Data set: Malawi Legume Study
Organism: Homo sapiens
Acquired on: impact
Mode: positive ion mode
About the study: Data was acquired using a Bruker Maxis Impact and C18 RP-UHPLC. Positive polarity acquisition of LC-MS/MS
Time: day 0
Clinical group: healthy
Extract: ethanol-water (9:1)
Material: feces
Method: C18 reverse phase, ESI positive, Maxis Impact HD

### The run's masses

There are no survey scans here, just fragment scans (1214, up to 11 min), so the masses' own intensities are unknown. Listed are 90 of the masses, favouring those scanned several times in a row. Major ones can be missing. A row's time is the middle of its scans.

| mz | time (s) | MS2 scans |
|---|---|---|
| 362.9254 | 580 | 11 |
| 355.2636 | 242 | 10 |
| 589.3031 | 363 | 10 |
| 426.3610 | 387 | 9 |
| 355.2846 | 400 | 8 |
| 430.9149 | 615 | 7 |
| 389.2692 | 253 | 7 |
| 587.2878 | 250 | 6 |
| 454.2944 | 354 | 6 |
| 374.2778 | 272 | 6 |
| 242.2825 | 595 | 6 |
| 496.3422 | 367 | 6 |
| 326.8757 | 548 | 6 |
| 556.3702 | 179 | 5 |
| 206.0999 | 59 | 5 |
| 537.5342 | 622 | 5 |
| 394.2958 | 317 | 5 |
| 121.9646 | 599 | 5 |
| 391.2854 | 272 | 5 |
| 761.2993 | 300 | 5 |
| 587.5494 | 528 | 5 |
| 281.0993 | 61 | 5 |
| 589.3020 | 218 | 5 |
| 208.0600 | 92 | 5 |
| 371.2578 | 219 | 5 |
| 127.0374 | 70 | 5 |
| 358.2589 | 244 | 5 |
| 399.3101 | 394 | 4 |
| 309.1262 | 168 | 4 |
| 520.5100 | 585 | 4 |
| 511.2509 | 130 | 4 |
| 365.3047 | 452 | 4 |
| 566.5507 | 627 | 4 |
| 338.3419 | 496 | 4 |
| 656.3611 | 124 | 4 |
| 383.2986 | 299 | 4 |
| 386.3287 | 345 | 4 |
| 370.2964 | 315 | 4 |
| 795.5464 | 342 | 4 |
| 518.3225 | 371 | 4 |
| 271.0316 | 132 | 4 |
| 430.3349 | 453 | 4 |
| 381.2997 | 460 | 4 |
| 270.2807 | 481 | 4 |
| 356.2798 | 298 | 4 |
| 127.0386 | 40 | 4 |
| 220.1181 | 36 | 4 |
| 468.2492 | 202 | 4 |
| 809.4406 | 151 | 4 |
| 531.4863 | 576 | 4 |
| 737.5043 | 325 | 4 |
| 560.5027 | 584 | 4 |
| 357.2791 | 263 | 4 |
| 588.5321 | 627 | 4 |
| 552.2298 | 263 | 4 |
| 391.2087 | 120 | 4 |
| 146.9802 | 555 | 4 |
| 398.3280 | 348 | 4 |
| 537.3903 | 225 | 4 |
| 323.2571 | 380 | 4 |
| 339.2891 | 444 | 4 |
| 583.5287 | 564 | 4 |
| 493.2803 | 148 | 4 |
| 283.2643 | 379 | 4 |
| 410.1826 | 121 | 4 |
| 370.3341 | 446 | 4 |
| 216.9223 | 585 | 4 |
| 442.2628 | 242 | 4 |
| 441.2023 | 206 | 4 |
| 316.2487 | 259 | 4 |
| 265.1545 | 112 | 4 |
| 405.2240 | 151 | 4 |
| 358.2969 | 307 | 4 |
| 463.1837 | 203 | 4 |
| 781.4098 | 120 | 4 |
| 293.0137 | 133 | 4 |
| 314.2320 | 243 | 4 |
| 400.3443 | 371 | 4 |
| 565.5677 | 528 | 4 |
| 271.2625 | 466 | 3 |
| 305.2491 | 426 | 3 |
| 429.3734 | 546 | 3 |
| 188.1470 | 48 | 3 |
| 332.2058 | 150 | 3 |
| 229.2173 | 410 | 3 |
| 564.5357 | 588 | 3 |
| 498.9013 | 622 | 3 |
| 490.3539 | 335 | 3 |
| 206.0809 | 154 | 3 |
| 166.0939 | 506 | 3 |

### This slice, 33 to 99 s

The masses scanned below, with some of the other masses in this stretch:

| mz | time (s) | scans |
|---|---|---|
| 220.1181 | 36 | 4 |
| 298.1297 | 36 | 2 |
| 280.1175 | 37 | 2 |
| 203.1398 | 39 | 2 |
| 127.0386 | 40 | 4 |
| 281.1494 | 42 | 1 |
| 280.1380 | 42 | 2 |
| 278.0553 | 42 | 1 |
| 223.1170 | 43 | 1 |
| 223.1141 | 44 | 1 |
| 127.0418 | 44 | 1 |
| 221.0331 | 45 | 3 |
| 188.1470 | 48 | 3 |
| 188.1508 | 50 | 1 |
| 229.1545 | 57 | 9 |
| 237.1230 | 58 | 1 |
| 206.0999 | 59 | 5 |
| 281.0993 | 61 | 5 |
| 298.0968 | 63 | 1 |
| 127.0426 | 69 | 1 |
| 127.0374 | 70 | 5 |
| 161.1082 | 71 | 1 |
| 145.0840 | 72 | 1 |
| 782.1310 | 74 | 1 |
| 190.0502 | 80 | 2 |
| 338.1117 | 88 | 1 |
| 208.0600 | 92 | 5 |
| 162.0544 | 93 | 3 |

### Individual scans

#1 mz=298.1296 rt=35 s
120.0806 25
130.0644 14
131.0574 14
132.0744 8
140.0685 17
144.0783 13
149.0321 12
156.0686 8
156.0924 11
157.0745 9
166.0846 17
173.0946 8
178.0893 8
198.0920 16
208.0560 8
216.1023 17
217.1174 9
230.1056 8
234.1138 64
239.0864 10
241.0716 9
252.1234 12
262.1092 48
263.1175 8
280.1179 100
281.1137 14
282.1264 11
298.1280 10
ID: C14H20NO6+; most likely C14H19NO6 as [M+H]+. No structure assigned.
Chance of each structure for C14H19NO6 [M+H]+: O=C(O)C(Cc1ccccc1)NCC(=O)C(O)C(O)CO, p=0.22; O=CC(NC(Cc1ccccc1)C(=O)O)C(O)C(O)CO (in silico), p=0.10; O=C(O)C(Cc1ccccc1)NCC1(O)OCC(O)C1O, p=0.09; none of these, p=0.59
Assigned peaks: 298.1280 precursor; 280.1179 C14H18NO5+ (loss of H2O); 262.1092 C14H16NO4+ (loss of 2 H2O); 252.1234 C13H18NO4+ (loss of CH2O2); 241.0716 C11H13O6+ (loss of C3H7N); 234.1138 C13H16NO3+ (loss of CH2O2 + H2O); 216.1023 C13H14NO2+; 198.0920 C13H12NO+; 130.0644 C9H8N+; 120.0806 C8H10N+

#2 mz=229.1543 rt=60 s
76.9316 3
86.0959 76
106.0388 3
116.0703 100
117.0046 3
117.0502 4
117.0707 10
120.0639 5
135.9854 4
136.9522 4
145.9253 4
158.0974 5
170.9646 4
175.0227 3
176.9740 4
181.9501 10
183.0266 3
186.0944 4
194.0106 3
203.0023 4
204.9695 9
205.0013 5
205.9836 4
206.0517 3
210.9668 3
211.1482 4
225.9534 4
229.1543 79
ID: C11H21N2O3+; most likely C11H20N2O3 as [M+H]+. No structure assigned. A better scan would help confirm this.
Chance of each structure for C11H20N2O3 [M+H]+: H-Ile-Pro-OH, CCC(C)C(N)C(=O)N1CCCC1C(=O)O, p=0.09; Leucylproline, CC(C)CC(N)C(=O)N1CCCC1C(=O)O, p=0.07; none of these, p=0.84
Assigned peaks: 229.1543 precursor; 158.0974 C11H12N+; 116.0703 C5H10NO2+; 86.0959 C5H12N+

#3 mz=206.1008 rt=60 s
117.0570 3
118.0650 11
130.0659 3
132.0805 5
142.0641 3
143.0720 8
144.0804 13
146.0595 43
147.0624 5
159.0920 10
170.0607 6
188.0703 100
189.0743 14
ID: Low-mass fragments fit 132.0805 C9H10N+, 118.0650 C8H8N+.

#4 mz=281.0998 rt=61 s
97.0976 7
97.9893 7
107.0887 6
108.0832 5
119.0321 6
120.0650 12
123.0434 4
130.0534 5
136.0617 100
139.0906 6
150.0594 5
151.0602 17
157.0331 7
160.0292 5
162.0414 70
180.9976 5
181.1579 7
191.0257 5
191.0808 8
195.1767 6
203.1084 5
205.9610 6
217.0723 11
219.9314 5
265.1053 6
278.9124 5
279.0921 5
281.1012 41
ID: C10H13N6O4+; most likely C10H12N6O4 as [M+H]+. No structure assigned.
Chance of each structure for C10H12N6O4 [M+H]+: 3-hydroxy-2-(7H-purin-6-ylcarbamoylamino)butanoic acid, CC(O)C(NC(=O)Nc1ncnc2nc[nH]c12)C(=O)O, p=0.37; 5-(6-aminopurin-9-yl)-3,4-dihydroxyoxolane-2-carboxamide, NC(=O)C1OC(n2cnc3c(N)ncnc32)C(O)C1O, p=0.04; CC(O)C(NC(=O)Nc1ncnc2[nH]ncc12)C(=O)O, p=0.04; none of these, p=0.55
Assigned peaks: 281.1012 precursor; 162.0414 C6H4N5O+; 120.0650 C4H10NO3+

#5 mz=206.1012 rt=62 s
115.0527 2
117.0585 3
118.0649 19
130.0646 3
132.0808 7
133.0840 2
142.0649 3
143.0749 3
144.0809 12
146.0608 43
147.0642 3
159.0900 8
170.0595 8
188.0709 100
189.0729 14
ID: Low-mass fragments fit 144.0809 C10H10N+, 132.0808 C9H10N+, 118.0649 C8H8N+.

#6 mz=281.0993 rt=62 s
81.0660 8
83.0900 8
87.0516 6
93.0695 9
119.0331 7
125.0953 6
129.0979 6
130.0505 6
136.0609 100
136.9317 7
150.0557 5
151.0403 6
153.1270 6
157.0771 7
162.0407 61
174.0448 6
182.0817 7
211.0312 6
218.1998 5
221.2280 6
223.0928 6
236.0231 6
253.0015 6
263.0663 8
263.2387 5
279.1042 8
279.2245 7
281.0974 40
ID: C10H13N6O4+; most likely C10H12N6O4 as [M+H]+. No structure assigned.
Chance of each structure for C10H12N6O4 [M+H]+: 3-hydroxy-2-(7H-purin-6-ylcarbamoylamino)butanoic acid, CC(O)C(NC(=O)Nc1ncnc2nc[nH]c12)C(=O)O, p=0.14; none of these, p=0.86
Assigned peaks: 281.0974 precursor; 223.0928 C8H11N6O2+ (loss of C2H2O2); 162.0407 C6H4N5O+; 130.0505 C5H8NO3+; 119.0331 C4H7O4+

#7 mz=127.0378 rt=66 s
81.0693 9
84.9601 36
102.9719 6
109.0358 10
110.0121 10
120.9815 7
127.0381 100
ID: Reads as inorganic or metal-containing ion. A better scan would help confirm this.

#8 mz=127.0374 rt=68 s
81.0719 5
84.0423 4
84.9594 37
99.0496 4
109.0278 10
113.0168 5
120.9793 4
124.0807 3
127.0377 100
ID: Reads as inorganic or metal-containing ion.

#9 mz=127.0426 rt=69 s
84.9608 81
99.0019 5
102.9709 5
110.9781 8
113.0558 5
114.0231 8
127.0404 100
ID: Reads as inorganic or metal-containing ion. A better scan would help confirm this.

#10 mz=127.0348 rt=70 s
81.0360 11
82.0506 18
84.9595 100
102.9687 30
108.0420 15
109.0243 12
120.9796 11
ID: Reads as inorganic or metal-containing ion.

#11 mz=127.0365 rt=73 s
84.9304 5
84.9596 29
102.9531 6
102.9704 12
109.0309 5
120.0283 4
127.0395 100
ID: Reads as inorganic or metal-containing ion. A better scan would help confirm this.

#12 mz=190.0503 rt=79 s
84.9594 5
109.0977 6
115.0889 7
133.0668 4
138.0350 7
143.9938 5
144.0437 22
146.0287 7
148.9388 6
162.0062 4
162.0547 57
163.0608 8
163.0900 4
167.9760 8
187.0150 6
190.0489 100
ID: C10H8NO3+; most likely C10H7NO3 as [M+H]+. No structure assigned.
Assigned peaks: 190.0489 precursor; 162.0547 C9H8NO2+ (loss of CO); 144.0437 C9H6NO+ (loss of CH2O2)

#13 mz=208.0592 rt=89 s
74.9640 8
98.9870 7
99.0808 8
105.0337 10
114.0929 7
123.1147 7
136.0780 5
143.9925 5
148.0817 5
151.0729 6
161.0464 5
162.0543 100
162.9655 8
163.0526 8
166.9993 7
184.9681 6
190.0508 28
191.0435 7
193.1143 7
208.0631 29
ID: C10H10NO4+; most likely C10H9NO4 as [M+H]+. No structure assigned. A better scan would help confirm this.
Assigned peaks: 190.0508 C10H8NO3+ (loss of H2O); 162.0543 C9H8NO2+ (loss of CH2O2); 105.0337 C7H5O+

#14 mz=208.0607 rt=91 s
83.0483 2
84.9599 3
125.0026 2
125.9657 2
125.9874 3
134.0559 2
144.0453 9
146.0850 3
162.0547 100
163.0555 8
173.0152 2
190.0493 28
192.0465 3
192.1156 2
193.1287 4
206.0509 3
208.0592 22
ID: C10H10NO4+; most likely C10H9NO4 as [M+H]+. No structure assigned. A better scan would help confirm this.
Assigned peaks: 208.0592 precursor; 190.0493 C10H8NO3+ (loss of H2O); 162.0547 C9H8NO2+ (loss of CH2O2); 144.0453 C9H6NO+ (loss of CH2O2 + H2O)

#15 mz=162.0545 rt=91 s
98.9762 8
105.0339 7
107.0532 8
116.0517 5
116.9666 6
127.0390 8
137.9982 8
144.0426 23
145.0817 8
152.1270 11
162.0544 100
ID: Ion formula C9H8NO2+; adduct and structure open. A better scan would help confirm this.

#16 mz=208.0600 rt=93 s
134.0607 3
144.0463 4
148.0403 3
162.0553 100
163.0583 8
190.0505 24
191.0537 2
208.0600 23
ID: C10H10NO4+; most likely C10H9NO4 as [M+H]+. No structure assigned.
Chance of each structure for C10H9NO4 [M+H]+: 2-(6-hydroxy-2-oxo-1,3-dihydroindol-3-yl)acetic acid, O=C(O)CC1C(=O)Nc2cc(O)ccc21, p=0.08; 2-(7-hydroxy-2-oxo-1,3-dihydroindol-3-yl)acetic acid, O=C(O)CC1C(=O)Nc2c(O)cccc21, p=0.07; 2-(5-hydroxy-2-oxo-1,3-dihydroindol-3-yl)acetic acid, O=C(O)CC1C(=O)Nc2ccc(O)cc21 (in silico), p=0.05; none of these, p=0.80
Assigned peaks: 208.0600 precursor; 190.0505 C10H8NO3+ (loss of H2O); 162.0553 C9H8NO2+ (loss of CH2O2)

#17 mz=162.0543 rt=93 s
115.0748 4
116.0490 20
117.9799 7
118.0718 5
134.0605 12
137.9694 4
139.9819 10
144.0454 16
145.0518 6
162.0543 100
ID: Ion formula C9H8NO2+; adduct and structure open. Likely class: Quinolines and derivatives. Possibly formed in the source.
Assigned peaks: 162.0543 precursor; 144.0454 C9H6NO+ (loss of H2O); 134.0605 C8H8NO+ (loss of CO); 116.0490 C8H6N+ (loss of CH2O2)

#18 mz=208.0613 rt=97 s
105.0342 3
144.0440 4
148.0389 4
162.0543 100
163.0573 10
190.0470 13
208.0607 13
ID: C10H10NO4+; most likely C10H9NO4 as [M+H]+. No structure assigned. A better scan would help confirm this.
Assigned peaks: 208.0607 precursor; 162.0543 C9H8NO2+ (loss of CH2O2); 148.0389 C8H6NO2+ (loss of C2H4O2)

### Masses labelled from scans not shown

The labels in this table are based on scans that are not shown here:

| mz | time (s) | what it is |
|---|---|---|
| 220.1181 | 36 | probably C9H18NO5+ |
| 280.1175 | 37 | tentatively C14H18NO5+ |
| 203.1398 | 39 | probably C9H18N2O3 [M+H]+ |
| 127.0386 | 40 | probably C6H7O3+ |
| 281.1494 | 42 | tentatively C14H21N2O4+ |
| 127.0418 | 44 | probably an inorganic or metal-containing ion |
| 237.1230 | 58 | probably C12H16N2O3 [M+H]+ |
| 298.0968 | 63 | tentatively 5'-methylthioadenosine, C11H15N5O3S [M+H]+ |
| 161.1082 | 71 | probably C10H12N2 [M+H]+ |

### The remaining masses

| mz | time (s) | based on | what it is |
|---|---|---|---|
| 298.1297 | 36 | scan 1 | probably C14H19NO6 [M+H]+ |
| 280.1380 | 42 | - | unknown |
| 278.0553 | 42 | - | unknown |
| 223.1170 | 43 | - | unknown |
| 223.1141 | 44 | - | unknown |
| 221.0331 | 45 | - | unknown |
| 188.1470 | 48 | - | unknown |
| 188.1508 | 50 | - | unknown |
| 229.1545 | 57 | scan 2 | probably C11H20N2O3 [M+H]+ |
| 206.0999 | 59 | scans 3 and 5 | unknown |
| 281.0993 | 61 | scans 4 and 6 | probably C10H12N6O4 [M+H]+ |
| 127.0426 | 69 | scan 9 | probably an inorganic or metal-containing ion |
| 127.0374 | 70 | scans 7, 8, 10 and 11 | probably an inorganic or metal-containing ion |
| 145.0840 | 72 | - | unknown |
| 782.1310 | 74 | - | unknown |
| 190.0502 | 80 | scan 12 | probably C10H7NO3 [M+H]+ |
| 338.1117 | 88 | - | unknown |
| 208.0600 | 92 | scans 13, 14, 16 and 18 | probably C10H9NO4 [M+H]+ |
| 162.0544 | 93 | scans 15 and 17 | probably C9H8NO2+ |